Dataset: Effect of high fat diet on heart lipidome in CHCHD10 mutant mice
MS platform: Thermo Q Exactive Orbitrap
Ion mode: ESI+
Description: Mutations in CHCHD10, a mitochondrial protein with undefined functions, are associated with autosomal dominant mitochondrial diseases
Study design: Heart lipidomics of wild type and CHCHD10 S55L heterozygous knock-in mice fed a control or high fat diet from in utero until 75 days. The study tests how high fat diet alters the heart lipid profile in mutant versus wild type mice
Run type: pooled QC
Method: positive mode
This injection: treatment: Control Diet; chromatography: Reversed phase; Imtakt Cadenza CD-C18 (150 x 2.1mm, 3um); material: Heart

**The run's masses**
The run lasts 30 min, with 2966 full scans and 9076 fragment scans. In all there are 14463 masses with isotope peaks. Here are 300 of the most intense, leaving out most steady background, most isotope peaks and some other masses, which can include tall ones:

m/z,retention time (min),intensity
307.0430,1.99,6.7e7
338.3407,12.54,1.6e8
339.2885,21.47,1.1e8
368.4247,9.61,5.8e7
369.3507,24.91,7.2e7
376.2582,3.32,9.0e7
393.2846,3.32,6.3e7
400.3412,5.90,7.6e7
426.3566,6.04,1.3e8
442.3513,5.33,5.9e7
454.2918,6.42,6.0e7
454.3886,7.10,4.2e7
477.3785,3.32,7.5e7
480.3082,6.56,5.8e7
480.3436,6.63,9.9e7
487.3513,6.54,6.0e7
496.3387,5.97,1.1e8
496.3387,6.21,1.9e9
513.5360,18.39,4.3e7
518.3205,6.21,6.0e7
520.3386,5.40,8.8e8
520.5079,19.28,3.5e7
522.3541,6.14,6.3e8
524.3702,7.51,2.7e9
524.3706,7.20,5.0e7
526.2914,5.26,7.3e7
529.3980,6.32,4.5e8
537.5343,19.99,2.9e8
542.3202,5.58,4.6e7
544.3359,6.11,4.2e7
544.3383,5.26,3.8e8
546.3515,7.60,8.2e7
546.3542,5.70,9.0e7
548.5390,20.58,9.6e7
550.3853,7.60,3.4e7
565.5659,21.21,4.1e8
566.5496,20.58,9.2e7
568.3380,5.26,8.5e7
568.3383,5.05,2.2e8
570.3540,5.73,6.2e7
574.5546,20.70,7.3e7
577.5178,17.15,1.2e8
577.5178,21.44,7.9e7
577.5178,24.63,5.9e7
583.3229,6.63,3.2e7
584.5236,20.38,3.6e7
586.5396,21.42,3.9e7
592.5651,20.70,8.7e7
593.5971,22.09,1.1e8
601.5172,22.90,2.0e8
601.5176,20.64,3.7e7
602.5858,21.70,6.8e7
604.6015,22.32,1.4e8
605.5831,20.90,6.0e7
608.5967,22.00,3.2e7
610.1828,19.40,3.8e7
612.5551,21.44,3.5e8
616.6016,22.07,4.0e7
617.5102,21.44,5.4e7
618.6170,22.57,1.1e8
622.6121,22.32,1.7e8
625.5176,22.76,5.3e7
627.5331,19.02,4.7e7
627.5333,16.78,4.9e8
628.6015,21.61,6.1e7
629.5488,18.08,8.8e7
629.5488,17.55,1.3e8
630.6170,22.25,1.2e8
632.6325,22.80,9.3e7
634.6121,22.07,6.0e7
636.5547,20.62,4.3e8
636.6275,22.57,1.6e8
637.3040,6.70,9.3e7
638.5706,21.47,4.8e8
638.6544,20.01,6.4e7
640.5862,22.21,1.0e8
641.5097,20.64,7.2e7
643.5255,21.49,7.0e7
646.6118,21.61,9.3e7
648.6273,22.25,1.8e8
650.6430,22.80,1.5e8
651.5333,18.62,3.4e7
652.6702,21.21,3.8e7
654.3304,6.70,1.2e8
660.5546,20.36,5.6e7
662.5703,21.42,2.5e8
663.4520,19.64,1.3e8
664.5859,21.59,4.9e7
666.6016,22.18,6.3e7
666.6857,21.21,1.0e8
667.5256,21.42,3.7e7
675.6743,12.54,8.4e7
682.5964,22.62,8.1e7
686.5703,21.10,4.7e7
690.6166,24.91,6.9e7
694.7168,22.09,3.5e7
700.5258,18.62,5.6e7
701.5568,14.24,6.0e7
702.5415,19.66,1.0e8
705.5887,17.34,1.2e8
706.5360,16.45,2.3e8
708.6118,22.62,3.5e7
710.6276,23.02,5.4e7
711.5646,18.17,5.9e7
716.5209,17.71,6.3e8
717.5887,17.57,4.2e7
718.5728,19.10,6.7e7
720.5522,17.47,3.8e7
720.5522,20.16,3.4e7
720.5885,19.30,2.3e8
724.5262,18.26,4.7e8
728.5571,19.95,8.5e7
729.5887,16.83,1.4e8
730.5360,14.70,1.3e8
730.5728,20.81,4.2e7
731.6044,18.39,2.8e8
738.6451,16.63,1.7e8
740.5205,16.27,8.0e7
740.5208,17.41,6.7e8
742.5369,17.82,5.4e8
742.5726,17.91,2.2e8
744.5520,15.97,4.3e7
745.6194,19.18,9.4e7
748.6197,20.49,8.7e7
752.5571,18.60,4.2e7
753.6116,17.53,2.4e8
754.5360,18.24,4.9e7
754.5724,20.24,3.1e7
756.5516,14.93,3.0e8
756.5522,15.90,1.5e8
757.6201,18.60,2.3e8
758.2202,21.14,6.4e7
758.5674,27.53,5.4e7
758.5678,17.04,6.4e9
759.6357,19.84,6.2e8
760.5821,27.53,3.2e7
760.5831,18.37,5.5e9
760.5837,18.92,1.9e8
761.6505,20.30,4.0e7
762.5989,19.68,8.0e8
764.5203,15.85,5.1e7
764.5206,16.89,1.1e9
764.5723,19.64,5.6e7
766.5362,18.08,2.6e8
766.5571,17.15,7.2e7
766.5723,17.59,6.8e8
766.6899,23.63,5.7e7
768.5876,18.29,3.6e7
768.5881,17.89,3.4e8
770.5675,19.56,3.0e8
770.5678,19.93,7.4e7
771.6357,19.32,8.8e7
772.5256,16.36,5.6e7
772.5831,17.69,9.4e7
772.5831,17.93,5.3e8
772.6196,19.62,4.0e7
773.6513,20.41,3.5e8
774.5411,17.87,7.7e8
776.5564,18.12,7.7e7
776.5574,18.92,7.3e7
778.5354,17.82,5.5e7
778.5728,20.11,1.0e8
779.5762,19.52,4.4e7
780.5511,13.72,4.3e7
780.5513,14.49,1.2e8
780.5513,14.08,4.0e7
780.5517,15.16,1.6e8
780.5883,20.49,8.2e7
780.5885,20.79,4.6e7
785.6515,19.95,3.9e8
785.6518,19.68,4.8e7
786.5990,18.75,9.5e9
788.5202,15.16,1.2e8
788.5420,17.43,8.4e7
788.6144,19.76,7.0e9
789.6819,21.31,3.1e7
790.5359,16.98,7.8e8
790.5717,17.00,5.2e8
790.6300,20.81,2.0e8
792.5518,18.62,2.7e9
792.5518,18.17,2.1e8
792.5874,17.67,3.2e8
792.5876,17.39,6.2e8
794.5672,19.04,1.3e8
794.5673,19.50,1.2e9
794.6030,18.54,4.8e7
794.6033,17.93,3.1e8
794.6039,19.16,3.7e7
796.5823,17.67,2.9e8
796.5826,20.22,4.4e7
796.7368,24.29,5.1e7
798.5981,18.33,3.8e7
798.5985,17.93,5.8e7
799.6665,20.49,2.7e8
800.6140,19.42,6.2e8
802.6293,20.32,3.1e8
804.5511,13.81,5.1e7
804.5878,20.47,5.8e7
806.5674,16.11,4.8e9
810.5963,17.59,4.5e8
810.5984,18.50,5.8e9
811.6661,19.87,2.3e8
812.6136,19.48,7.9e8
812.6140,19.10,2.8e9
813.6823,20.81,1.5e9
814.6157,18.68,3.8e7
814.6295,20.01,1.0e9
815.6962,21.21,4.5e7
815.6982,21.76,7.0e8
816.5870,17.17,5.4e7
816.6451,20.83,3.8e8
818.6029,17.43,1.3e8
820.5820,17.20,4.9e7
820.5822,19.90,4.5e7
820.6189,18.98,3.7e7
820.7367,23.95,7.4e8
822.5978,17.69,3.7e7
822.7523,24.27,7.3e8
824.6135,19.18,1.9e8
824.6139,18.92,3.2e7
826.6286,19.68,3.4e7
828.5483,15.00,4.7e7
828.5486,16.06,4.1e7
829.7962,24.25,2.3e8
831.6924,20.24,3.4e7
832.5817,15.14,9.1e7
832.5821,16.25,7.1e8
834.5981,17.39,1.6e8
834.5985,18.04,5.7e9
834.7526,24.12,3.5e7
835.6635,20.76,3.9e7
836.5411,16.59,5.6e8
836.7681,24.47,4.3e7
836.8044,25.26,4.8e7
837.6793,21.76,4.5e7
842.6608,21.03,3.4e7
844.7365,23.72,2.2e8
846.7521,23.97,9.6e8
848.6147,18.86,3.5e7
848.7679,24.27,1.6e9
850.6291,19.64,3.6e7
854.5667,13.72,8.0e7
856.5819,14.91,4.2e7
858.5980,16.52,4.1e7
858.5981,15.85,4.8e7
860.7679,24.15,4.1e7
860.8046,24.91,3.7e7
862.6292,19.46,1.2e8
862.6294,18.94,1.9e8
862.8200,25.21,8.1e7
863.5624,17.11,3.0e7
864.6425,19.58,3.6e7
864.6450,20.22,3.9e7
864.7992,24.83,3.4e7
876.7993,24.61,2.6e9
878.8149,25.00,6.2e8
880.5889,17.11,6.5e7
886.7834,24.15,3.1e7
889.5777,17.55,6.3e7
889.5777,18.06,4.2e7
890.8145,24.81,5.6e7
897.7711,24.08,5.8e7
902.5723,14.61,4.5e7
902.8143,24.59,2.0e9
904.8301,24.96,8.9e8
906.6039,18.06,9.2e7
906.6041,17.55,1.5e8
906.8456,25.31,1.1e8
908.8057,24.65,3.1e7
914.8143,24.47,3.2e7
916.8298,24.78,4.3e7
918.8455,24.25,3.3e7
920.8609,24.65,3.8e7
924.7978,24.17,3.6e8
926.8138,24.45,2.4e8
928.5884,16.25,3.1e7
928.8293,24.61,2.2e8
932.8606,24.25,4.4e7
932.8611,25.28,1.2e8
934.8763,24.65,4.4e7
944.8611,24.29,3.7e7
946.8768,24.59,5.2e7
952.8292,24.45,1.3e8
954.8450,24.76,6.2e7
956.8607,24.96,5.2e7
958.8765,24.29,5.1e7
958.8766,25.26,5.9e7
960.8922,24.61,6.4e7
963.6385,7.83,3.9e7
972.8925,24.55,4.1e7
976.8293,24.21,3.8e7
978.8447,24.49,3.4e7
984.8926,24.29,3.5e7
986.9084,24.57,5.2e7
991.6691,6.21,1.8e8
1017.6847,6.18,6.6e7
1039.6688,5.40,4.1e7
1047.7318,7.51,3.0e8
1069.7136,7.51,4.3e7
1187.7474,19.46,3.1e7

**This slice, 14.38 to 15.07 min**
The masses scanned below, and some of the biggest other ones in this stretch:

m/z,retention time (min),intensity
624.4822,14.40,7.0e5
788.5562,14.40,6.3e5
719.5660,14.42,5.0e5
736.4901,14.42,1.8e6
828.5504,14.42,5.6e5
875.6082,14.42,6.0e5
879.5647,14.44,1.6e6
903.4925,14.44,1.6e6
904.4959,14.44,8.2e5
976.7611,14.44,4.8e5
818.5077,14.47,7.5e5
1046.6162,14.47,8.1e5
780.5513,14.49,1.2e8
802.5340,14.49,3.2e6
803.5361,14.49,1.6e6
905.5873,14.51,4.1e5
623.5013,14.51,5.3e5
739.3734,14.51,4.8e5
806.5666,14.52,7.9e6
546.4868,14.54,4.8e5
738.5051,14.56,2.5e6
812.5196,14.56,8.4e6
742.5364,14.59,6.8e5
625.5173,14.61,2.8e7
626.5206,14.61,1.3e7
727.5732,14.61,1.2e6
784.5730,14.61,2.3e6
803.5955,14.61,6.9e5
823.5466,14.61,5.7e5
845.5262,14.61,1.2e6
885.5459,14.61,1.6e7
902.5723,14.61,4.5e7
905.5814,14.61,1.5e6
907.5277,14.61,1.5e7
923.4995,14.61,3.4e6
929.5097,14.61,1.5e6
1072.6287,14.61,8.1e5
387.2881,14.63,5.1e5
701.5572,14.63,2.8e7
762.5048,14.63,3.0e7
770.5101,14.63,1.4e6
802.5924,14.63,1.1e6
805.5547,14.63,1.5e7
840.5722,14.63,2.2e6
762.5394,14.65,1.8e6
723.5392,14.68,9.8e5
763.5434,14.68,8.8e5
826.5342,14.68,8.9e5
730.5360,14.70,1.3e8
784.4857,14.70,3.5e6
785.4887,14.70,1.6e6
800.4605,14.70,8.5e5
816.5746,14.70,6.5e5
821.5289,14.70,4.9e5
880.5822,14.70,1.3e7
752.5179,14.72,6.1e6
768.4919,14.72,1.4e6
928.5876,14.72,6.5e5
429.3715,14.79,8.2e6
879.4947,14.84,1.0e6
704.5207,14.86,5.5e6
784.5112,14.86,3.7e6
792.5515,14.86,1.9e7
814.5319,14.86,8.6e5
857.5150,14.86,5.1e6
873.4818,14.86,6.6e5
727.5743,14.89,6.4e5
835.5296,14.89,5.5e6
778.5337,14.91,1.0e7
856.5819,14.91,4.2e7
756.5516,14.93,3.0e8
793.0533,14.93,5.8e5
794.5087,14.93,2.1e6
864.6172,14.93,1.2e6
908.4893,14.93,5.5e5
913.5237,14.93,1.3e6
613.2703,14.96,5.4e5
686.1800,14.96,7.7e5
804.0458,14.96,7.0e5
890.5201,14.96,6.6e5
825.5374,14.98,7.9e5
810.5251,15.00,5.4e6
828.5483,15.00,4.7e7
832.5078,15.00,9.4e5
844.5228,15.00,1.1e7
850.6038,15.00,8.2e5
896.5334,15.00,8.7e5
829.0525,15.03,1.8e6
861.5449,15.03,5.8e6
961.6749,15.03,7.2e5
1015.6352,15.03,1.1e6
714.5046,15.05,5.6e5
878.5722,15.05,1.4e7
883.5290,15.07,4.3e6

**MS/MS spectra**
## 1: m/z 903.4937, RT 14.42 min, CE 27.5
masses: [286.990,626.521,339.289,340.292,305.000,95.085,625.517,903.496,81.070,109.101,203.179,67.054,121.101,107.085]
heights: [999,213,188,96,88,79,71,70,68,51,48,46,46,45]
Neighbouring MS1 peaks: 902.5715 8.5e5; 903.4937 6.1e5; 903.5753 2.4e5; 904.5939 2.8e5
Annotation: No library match. Formula: undetermined. By mass alone: 109.101 C8H13+, 95.085 C7H11+, 81.070 C6H9+.

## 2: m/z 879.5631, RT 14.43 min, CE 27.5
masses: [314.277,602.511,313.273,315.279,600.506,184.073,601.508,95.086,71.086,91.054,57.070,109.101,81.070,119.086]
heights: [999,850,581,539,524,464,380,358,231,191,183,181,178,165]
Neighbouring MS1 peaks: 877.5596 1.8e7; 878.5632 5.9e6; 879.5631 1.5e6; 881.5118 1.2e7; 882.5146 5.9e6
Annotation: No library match. Formula: undetermined. By mass alone: 119.086 C9H11+, 109.101 C8H13+, 95.086 C7H11+, 91.054 C7H7+, 81.070 C6H9+, 71.086 C5H11+, 57.070 C4H9+.

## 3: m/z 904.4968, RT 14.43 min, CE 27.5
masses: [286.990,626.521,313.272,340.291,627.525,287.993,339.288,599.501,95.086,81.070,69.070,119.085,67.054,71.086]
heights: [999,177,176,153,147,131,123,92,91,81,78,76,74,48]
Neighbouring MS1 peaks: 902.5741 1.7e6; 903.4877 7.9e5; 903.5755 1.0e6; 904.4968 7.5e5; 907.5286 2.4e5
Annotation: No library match. Formula: undetermined. By mass alone: 119.085 C9H11+, 95.086 C7H11+, 81.070 C6H9+, 69.070 C5H9+, 67.054 C5H7+.

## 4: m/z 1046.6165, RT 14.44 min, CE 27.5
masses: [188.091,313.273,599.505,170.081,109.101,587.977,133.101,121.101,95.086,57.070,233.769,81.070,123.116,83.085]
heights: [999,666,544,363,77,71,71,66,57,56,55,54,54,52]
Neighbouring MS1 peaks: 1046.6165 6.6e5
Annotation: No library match. Formula: undetermined. By mass alone: 170.081 C8H12NO3+, 133.101 C10H13+, 123.116 C9H15+, 121.101 C9H13+, 109.101 C8H13+, 95.086 C7H11+, 83.085 C6H11+, 81.070 C6H9+, 57.070 C4H9+.

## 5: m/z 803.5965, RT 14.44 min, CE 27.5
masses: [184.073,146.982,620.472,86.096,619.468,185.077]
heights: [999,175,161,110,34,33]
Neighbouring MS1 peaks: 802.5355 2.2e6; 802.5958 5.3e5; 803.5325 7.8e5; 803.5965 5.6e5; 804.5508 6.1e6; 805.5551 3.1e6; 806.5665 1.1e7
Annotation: Probably PC 36:2;O, C44H84NO9P, as [M+H]+. The selected precursor is its M+1 isotope peak. (p = 0.85) The spectrum may be mixed.

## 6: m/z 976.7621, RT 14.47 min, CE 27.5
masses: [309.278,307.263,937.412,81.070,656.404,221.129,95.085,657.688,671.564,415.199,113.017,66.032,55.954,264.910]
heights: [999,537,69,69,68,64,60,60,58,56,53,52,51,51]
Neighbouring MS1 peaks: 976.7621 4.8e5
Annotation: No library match. Formula: undetermined. By mass alone: 95.085 C7H11+, 81.070 C6H9+.

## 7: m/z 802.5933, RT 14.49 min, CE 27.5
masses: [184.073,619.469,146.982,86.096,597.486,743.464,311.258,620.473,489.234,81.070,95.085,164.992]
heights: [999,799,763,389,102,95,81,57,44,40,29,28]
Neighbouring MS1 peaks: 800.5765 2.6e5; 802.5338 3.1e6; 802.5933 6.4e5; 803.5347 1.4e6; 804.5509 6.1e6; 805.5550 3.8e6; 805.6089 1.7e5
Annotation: Tentatively the lipid PC 36:2;O (C44H84NO9P, [M+H]+). This spectrum alone may not be enough to confirm it. (p = 0.63) The spectrum may be mixed.
Peak formulas, by exact mass: 81.070 C6H9+; 86.096 C5H12N+; 311.258 C19H35O3+; 619.469 C34H68O7P+

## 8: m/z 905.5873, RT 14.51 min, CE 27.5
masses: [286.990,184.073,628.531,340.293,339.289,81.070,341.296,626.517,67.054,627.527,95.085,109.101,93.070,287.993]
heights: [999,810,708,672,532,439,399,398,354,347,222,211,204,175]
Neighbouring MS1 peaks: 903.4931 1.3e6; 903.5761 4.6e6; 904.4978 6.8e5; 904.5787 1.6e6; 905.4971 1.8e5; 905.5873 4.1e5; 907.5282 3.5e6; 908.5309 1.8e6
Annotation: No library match. Formula: undetermined. By mass alone: 109.101 C8H13+, 95.085 C7H11+, 93.070 C7H9+, 81.070 C6H9+, 67.054 C5H7+.

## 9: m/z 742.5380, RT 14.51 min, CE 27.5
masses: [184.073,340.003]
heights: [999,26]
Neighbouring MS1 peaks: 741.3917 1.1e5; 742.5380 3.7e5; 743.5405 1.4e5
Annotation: Ion formula C41H77NO8P+; adduct and structure open. (p = 0.92) Class: Glycerophospholipids.

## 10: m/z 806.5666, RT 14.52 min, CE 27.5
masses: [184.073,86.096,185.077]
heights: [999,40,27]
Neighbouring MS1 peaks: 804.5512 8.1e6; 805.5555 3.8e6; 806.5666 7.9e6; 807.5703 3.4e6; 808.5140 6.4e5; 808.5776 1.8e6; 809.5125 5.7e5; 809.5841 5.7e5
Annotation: [M+H]+ of PC 38:6, C46H80NO8P. (p = 0.96)

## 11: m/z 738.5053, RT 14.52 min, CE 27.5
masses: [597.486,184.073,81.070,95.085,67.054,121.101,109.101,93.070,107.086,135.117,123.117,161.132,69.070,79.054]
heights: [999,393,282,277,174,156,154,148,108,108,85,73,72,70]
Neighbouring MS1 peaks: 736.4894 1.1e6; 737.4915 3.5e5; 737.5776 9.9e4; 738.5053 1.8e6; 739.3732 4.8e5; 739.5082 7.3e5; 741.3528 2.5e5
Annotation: Ion formula C41H73NO8P+; adduct and structure open. (p = 1.00). Class: Glycerophospholipids.
Peak formulas, by exact mass: 67.054 C5H7+; 69.070 C5H9+; 79.054 C6H7+; 81.070 C6H9+; 93.070 C7H9+; 95.085 C7H11+; 107.086 C8H11+; 109.101 C8H13+; 121.101 C9H13+; 123.117 C9H15+; 135.117 C10H15+; 161.132 C12H17+; 597.486 C39H65O4+

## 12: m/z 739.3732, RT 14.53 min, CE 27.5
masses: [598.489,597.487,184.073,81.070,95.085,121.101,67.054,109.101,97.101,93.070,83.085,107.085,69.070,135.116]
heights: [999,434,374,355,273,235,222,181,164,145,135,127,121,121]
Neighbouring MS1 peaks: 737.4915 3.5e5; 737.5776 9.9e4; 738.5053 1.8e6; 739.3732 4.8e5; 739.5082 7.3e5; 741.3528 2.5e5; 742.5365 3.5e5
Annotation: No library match. Formula: undetermined. By mass alone: 135.116 C10H15+, 121.101 C9H13+, 109.101 C8H13+, 107.085 C8H11+, 97.101 C7H13+, 95.085 C7H11+, 93.070 C7H9+, 83.085 C6H11+, 81.070 C6H9+, 69.070 C5H9+, 67.054 C5H7+. The spectrum may be mixed.

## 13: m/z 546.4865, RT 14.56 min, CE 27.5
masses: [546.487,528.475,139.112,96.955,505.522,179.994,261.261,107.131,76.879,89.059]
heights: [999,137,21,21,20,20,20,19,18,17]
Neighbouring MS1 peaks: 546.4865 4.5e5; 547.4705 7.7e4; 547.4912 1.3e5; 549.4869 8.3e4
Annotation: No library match. Ranked ion formulas (unconfirmed): C35H64NO3+ 0.92. The first would be C35H63NO3 as [M+H]+. If C35H64NO3+: fragments: 528.475 C35H62NO2+, 139.112 C9H15O+. Mass differences fit H2O to 528.475.

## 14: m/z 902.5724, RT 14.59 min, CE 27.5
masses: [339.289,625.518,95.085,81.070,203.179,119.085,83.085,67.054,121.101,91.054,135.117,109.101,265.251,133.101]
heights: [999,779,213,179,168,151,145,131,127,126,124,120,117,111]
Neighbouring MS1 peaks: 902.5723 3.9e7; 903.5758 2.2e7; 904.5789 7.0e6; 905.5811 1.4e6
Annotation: [M+NH4]+ of PI 38:5, C47H81O13P (rule-based lipid annotation).
Peak formulas, by exact mass: 67.054 C5H7+; 81.070 C6H9+; 83.085 C6H11+; 91.054 C7H7+; 95.085 C7H11+; 109.101 C8H13+; 119.085 C9H11+; 121.101 C9H13+; 133.101 C10H13+; 135.117 C10H15+; 203.179 C15H23+; 265.251 C18H33O+; 339.289 C21H39O3+

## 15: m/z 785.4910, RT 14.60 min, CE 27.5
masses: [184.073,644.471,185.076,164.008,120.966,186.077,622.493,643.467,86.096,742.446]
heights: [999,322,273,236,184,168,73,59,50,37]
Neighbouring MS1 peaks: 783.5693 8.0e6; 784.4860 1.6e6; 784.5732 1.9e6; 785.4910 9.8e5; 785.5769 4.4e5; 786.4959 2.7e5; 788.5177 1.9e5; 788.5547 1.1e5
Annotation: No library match. Formula: undetermined. Mass differences fit C2H8NO4P to 644.471. By mass alone: 86.096 C5H12N+.

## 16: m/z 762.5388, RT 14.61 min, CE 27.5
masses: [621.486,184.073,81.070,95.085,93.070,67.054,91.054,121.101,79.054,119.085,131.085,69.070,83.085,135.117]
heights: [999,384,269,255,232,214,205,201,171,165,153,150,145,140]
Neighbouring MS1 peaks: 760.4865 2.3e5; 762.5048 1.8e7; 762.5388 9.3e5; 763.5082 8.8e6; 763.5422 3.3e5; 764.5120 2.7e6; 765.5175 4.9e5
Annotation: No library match. Formula: undetermined. By mass alone: 135.117 C10H15+, 131.085 C10H11+, 121.101 C9H13+, 119.085 C9H11+, 95.085 C7H11+, 93.070 C7H9+, 91.054 C7H7+, 83.085 C6H11+, 81.070 C6H9+, 79.054 C6H7+, 69.070 C5H9+, 67.054 C5H7+. The spectrum may be mixed.

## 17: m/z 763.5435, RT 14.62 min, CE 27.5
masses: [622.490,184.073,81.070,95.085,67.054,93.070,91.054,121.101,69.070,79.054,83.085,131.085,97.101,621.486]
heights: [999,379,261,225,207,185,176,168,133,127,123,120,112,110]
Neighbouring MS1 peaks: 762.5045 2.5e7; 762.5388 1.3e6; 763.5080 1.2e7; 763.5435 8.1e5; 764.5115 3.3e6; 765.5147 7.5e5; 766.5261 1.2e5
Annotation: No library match. Formula: undetermined. By mass alone: 131.085 C10H11+, 121.101 C9H13+, 97.101 C7H13+, 95.085 C7H11+, 93.070 C7H9+, 91.054 C7H7+, 83.085 C6H11+, 81.070 C6H9+, 79.054 C6H7+, 69.070 C5H9+, 67.054 C5H7+. The spectrum may be mixed.

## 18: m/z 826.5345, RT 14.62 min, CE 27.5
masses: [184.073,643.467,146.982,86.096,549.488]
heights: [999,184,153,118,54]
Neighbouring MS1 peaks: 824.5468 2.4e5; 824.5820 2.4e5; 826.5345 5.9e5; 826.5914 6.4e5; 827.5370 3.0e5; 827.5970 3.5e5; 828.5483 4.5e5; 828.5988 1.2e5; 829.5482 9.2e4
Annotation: Best ion formula, uncertain: C46H78NNaO8P+. (p = 0.85) Class: Glycerophospholipids. A better scan would help confirm this. The spectrum may be mixed.
Peak formulas, by exact mass: 86.096 C5H12N+; 146.982 C2H5NaO4P+; 549.488 C35H65O4+

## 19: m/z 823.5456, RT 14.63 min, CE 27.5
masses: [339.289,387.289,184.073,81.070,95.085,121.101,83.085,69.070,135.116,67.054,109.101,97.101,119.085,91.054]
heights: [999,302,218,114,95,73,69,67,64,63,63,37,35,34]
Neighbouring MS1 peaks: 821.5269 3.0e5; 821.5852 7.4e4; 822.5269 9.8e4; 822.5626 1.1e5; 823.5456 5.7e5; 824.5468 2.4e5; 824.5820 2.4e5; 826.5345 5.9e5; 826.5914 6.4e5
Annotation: Best ion formula, uncertain: C46H80O10P+.
Peak formulas, by exact mass: 67.054 C5H7+; 69.070 C5H9+; 81.070 C6H9+; 83.085 C6H11+; 95.085 C7H11+; 109.101 C8H13+; 121.101 C9H13+; 135.116 C10H15+; 339.289 C21H39O3+; 387.289 C25H39O3+

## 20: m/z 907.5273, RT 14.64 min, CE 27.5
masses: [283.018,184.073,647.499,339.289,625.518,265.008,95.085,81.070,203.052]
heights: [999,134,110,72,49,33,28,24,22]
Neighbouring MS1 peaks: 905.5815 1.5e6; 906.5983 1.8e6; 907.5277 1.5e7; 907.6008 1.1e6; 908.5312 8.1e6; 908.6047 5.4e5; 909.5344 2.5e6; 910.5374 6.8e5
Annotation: Comes out with scan 14, and together they fit one molecule, C47H81O13P, as [M+NH4]+ there and [M+Na]+ here. The ion is then C47H81NaO13P+.
Peak formulas, by exact mass: 283.018 C6H13NaO9P+; 339.289 C21H39O3+; 625.518 C41H69O4+

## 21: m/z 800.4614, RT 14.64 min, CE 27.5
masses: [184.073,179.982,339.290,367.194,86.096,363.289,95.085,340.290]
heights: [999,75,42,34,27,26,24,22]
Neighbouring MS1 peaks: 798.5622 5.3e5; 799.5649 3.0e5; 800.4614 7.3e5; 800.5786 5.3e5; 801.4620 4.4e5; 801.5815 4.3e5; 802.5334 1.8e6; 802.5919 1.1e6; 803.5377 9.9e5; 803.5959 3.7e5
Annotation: Tentatively the lipid PE 38:7 (C43H72NO8P, [M+K]+). This ion alone may not settle the call. (p = 0.50).
Peak formulas, by exact mass: 179.982 C2H8KNO4P+; 339.290 C21H39O3+

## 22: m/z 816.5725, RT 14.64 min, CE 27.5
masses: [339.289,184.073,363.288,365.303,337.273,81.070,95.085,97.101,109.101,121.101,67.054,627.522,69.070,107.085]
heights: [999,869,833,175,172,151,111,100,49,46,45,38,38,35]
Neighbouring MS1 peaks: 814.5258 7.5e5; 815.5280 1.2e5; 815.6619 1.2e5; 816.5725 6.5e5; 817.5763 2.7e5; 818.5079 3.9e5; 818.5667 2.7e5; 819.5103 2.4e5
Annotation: Likely formula C44H82NO10P ([M+H]+, ion C44H83NO10P+). (p = 0.86).
Peak formulas, by exact mass: 67.054 C5H7+; 81.070 C6H9+; 95.085 C7H11+; 97.101 C7H13+; 109.101 C8H13+; 121.101 C9H13+; 337.273 C21H37O3+; 339.289 C21H39O3+; 363.288 C23H39O3+

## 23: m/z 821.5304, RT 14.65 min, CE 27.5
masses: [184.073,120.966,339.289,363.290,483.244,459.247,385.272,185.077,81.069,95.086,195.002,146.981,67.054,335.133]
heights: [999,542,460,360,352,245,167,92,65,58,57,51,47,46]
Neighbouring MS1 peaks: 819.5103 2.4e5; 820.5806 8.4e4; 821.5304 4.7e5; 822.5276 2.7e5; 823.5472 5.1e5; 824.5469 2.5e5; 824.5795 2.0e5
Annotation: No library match. Formula: undetermined. By mass alone: 95.086 C7H11+, 81.069 C6H9+.

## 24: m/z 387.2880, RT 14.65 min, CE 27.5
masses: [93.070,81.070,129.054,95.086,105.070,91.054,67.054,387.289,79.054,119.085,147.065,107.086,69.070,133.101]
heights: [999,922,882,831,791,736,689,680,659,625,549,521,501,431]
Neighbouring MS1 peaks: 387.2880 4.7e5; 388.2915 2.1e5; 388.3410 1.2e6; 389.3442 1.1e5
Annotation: Elutes with scan 19, whose fragments include this mass, so it may be a piece formed before the scan. Going by this scan only: Tentatively the lipid MG 22:5 (C25H40O4, [M+H-H2O]+). (p = 0.57).
Peak formulas, by exact mass: 67.054 C5H7+; 69.070 C5H9+; 79.054 C6H7+; 81.070 C6H9+; 91.054 C7H7+; 93.070 C7H9+; 95.086 C7H11+; 105.070 C8H9+; 107.086 C8H11+; 119.085 C9H11+; 129.054 C6H9O3+; 133.101 C10H13+; 387.289 precursor

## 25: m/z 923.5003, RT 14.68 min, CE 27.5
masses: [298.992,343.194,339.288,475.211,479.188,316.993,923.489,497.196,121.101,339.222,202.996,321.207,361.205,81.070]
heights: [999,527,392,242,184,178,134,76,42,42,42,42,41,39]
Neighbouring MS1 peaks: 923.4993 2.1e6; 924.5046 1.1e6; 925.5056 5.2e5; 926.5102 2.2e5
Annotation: Appears at about the same time as scan 14, and together they fit one molecule, C47H81O13P, as [M+NH4]+ there and [M+K]+ here. Probably PI 38:5, C47H81O13P, as [M+K]+. This ion alone may not settle the call. (p = 0.79).
Peak formulas, by exact mass: 121.101 C9H13+; 298.992 C6H13KO9P+; 321.207 C19H29O4+; 339.288 C21H39O3+; 475.211 C29H31O6+

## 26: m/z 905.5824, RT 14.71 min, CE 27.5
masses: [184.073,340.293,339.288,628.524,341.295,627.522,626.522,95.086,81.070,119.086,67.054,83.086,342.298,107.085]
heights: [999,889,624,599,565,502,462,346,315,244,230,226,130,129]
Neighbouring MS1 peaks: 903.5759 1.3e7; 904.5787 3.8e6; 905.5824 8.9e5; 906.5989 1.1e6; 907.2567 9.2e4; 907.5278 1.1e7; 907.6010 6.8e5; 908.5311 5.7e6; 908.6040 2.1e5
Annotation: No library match. Formula: undetermined. By mass alone: 119.086 C9H11+, 107.085 C8H11+, 95.086 C7H11+, 83.086 C6H11+, 81.070 C6H9+, 67.054 C5H7+.

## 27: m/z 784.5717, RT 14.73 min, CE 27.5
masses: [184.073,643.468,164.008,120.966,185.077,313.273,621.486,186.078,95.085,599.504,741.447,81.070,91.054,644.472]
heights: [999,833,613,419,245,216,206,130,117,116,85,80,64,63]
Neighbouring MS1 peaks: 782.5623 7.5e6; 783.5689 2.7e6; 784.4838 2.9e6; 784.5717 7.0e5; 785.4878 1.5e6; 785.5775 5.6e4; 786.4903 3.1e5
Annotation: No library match. Formula: undetermined. By mass alone: 95.085 C7H11+, 91.054 C7H7+, 81.070 C6H9+. The spectrum may be mixed.

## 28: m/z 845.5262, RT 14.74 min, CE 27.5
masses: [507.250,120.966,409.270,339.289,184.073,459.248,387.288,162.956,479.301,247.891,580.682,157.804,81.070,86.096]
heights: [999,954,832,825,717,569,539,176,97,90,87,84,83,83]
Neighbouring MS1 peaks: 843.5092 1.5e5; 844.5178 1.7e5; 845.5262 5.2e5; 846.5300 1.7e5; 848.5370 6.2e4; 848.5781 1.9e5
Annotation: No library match. Formula: undetermined. By mass alone: 86.096 C5H12N+, 81.070 C6H9+.

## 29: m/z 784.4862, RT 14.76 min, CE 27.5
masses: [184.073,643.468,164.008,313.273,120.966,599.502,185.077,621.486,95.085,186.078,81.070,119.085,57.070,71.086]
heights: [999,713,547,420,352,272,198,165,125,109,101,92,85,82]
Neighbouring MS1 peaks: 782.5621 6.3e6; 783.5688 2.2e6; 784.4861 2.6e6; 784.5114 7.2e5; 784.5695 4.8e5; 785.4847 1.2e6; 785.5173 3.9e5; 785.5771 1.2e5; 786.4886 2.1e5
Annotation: Comes out with scan 21, and together they fit one molecule, C43H72NO8P, as [M+K]+ there and [M+Na]+ here. That would make the ion C43H72NNaO8P+.
Peak formulas, by exact mass: 57.070 C4H9+; 71.086 C5H11+; 81.070 C6H9+; 95.085 C7H11+; 119.085 C9H11+; 164.008 C2H8NNaO4P+; 313.273 C19H37O3+; 643.468 C41H64NaO4+

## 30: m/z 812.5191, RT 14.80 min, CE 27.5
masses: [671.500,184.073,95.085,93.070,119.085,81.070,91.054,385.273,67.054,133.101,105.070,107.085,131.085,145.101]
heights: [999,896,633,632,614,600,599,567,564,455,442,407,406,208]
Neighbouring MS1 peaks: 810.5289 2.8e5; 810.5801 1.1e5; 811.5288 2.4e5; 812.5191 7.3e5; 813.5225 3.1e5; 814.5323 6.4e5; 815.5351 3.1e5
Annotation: Ion formula C47H75NO8P+; adduct and structure open. (p = 1.00). Class: Glycerophospholipids.
Peak formulas, by exact mass: 67.054 C5H7+; 81.070 C6H9+; 91.054 C7H7+; 93.070 C7H9+; 95.085 C7H11+; 105.070 C8H9+; 107.085 C8H11+; 119.085 C9H11+; 131.085 C10H11+; 133.101 C10H13+; 145.101 C11H13+; 385.273 C25H37O3+

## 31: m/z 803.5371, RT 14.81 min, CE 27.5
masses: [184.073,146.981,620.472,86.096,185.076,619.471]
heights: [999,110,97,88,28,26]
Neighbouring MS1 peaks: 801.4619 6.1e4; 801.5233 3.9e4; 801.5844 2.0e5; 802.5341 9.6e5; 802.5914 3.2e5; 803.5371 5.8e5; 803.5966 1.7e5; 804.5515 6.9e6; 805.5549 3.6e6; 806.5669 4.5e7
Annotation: Best ion formula, uncertain: C44H78NNaO8P+. (p = 0.83) Class: Glycerophospholipids. The selected precursor is its M+1 isotope peak.

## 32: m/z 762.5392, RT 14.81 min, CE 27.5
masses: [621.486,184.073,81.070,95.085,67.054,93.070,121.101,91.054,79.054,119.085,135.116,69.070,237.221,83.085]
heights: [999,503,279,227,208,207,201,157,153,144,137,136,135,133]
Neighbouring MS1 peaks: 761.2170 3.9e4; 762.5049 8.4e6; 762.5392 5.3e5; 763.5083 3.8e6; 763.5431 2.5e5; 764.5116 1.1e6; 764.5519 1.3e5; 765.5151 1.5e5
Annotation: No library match. Formula: undetermined. By mass alone: 135.116 C10H15+, 121.101 C9H13+, 119.085 C9H11+, 95.085 C7H11+, 93.070 C7H9+, 91.054 C7H7+, 83.085 C6H11+, 81.070 C6H9+, 79.054 C6H7+, 69.070 C5H9+, 67.054 C5H7+. The spectrum may be mixed.

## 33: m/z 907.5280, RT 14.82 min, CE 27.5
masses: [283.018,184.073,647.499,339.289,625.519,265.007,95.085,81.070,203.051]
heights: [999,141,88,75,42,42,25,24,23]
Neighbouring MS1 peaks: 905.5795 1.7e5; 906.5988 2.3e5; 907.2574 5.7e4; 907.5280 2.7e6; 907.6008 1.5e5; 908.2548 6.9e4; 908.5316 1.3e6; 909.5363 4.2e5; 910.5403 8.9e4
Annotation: This mass peaks at the same time as that of scan 14, and the two masses fit one molecule, C47H81O13P, as [M+NH4]+ there and [M+Na]+ here. That would make the ion C47H81NaO13P+.
Peak formulas, by exact mass: 265.007 C6H11NaO8P+; 283.018 C6H13NaO9P+; 339.289 C21H39O3+; 625.519 C41H69O4+

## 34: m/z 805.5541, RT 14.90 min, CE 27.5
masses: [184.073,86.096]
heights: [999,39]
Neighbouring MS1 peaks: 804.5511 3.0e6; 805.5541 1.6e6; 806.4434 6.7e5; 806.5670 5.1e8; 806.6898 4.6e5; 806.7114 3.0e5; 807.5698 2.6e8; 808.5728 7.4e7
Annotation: [M+H]+ of PC 38:7, C46H78NO8P. The selected precursor is its M+1 isotope peak. (p = 0.92)

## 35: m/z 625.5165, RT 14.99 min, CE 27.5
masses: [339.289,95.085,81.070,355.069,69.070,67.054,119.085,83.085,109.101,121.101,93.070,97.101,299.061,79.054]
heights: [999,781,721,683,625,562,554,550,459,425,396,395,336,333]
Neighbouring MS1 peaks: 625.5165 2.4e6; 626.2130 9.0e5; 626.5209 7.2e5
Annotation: This mass peaks at the same time as that of scan 14, which has this ion among its fragments, so it may be a piece broken off in the ion source. From this scan alone: Likely formula C41H70O5 ([M+H-H2O]+, ion C41H69O4+). (p = 0.85). Class: Glycerolipids. A better scan would help confirm this.
Peak formulas, by exact mass: 67.054 C5H7+; 69.070 C5H9+; 79.054 C6H7+; 81.070 C6H9+; 83.085 C6H11+; 93.070 C7H9+; 95.085 C7H11+; 97.101 C7H13+; 109.101 C8H13+; 119.085 C9H11+; 121.101 C9H13+; 339.289 C21H39O3+

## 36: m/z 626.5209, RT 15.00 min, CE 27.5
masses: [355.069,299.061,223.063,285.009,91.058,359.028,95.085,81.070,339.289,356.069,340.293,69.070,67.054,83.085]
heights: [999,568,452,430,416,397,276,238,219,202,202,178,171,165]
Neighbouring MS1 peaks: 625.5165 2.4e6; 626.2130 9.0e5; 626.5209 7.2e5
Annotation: Reads as siloxane background ion. (p = 0.95) The spectrum may be mixed.

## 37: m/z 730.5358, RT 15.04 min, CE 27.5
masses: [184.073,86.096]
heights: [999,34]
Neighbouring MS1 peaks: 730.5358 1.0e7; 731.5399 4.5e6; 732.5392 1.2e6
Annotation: Likely formula C40H76NO8P ([M+H]+, ion C40H77NO8P+). (p = 0.88) Class: Glycerophospholipids.

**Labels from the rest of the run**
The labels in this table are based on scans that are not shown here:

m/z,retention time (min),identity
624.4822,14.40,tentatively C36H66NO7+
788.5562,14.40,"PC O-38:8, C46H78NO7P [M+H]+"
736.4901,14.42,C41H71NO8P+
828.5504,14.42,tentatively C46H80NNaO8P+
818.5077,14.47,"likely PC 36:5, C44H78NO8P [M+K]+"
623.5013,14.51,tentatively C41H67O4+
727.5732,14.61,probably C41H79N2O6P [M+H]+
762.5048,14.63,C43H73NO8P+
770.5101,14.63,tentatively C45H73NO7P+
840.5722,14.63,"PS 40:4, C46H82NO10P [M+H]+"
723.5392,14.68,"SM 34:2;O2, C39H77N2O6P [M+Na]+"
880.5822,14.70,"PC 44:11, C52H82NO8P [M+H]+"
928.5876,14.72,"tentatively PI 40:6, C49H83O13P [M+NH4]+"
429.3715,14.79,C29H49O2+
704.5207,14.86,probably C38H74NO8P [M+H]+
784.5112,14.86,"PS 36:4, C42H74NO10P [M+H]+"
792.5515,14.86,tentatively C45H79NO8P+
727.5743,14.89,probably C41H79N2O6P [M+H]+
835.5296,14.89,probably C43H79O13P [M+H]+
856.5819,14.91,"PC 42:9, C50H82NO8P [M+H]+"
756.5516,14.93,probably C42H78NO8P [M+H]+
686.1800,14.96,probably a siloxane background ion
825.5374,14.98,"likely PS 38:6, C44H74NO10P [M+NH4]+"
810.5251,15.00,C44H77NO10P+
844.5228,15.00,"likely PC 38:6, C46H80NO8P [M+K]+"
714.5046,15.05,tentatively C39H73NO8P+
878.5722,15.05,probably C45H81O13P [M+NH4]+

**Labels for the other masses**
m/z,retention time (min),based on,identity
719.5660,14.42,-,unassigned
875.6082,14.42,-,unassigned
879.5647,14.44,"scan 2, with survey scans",probably an isotope peak of 876.5566
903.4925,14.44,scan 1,unassigned
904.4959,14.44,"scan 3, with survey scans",probably an isotope peak of 903.4925
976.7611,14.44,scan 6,unassigned
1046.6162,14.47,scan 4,unassigned
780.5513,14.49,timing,probably [M+H]+ of the molecule that gives 818.5077 (likely PC 36:5)
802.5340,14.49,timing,probably [M+Na]+ of the molecule that gives 818.5077 (likely PC 36:5)
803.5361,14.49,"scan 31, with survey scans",probably an isotope peak of 802.5340
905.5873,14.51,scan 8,unassigned
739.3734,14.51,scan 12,unassigned
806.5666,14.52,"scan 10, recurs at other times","PC 38:6, C46H80NO8P [M+H]+ (perhaps background, or a peak's tail)"
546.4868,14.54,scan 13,unassigned
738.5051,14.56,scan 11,C41H73NO8P+
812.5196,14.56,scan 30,C47H75NO8P+
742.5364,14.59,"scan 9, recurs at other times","C41H77NO8P+ (perhaps background, or a peak's tail)"
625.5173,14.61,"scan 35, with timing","C41H69O4+, probably an in-source fragment of the molecule that gives 902.5723 (PI 38:5)"
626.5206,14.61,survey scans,probably an isotope peak of 625.5173
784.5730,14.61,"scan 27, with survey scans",probably an isotope peak of 780.5513
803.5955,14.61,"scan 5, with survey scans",probably an isotope peak of 802.5924
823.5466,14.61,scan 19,tentatively C46H80O10P+
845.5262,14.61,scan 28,unassigned
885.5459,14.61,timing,probably [M+H]+ of the molecule that gives 902.5723 (PI 38:5)
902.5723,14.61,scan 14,"PI 38:5, C47H81O13P [M+NH4]+"
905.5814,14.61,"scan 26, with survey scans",probably an isotope peak of 902.5723
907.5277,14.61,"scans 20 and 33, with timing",probably [M+Na]+ of the molecule that gives 902.5723 (PI 38:5)
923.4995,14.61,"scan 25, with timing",probably [M+K]+ of the molecule that gives 902.5723 (PI 38:5)
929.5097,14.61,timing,probably [M+2Na-H]+ of the molecule that gives 902.5723 (PI 38:5)
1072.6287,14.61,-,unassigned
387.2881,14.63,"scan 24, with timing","tentatively MG 22:5, C25H40O4 [M+H-H2O]+, though it may just be an in-source fragment of the molecule that gives 823.5466 (tentatively C46H80O10P+)"
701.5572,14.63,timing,probably [M+H]+ of the molecule that gives 723.5392 (SM 34:2;O2)
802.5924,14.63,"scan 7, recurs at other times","tentatively PC 36:2;O, C44H84NO9P [M+H]+ (the spectrum may be mixed) (perhaps background, or a peak's tail)"
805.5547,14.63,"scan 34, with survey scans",probably an isotope peak of 804.5511
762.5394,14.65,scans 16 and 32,unassigned
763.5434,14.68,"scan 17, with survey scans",probably an isotope peak of 762.5394
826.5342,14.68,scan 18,tentatively C46H78NNaO8P+ (the spectrum may be mixed)
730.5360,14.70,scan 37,probably C40H76NO8P [M+H]+
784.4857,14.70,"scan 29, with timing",probably [M+Na]+ of the molecule that gives 800.4605 (tentatively PE 38:7)
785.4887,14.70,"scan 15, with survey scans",probably an isotope peak of 784.4857
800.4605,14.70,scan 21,"tentatively PE 38:7, C43H72NO8P [M+K]+"
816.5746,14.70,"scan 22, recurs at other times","probably C44H82NO10P [M+H]+ (perhaps background, or a peak's tail)"
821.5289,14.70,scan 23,unassigned
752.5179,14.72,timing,probably [M+Na]+ of the molecule that gives 730.5360 (C40H76NO8P)
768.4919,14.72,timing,probably [M+K]+ of the molecule that gives 730.5360 (C40H76NO8P)
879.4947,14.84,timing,probably [M+2Na-H]+ of the molecule that gives 835.5296 (C43H79O13P)
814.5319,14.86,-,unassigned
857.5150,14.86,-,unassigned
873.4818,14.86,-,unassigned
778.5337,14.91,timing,probably [M+Na]+ of the molecule that gives 756.5516 (C42H78NO8P)
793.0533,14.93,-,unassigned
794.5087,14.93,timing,probably [M+K]+ of the molecule that gives 756.5516 (C42H78NO8P)
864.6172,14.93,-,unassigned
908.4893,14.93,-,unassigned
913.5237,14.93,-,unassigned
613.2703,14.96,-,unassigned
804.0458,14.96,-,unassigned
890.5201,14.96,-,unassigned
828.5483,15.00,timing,probably [M+Na]+ of the molecule that gives 844.5228 (likely PC 38:6)
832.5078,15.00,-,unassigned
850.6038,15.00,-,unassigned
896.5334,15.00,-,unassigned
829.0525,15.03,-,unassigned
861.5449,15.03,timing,probably [M+H]+ of the molecule that gives 878.5722 (C45H81O13P)
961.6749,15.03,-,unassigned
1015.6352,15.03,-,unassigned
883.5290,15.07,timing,probably [M+Na]+ of the molecule that gives 878.5722 (C45H81O13P)

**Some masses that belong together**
- At 14.47 min, 3 masses probably come from one molecule, likely PC 36:5 (C44H78NO8P): 818.5077 [M+K]+, 780.5513 [M+H]+ and 802.5340 [M+Na]+.
- At 14.61 min, 6 masses probably come from one molecule, PI 38:5 (C47H81O13P): 902.5723 [M+NH4]+, 885.5459 [M+H]+, 907.5277 [M+Na]+, 923.4995 [M+K]+, 929.5097 [M+2Na-H]+ and 625.5173 fragment.
- At 14.68 min, 2 masses probably come from one molecule, SM 34:2;O2 (C39H77N2O6P): 723.5392 [M+Na]+ and 701.5572 [M+H]+.
- At 14.70 min, 2 masses probably come from one molecule, tentatively PE 38:7 (C43H72NO8P): 800.4605 [M+K]+ and 784.4857 [M+Na]+.
- At 14.70 min, 3 masses probably come from one molecule, C40H76NO8P: 730.5360 [M+H]+, 752.5179 [M+Na]+ and 768.4919 [M+K]+.
- At 14.89 min, 2 masses probably come from one molecule, C43H79O13P: 835.5296 [M+H]+ and 879.4947 [M+2Na-H]+.
- At 14.93 min, 3 masses probably come from one molecule, C42H78NO8P: 756.5516 [M+H]+, 778.5337 [M+Na]+ and 794.5087 [M+K]+.
- At 15.00 min, 2 masses probably come from one molecule, likely PC 38:6 (C46H80NO8P): 844.5228 [M+K]+ and 828.5483 [M+Na]+.
- At 15.05 min, 3 masses probably come from one molecule, C45H81O13P: 878.5722 [M+NH4]+, 861.5449 [M+H]+ and 883.5290 [M+Na]+.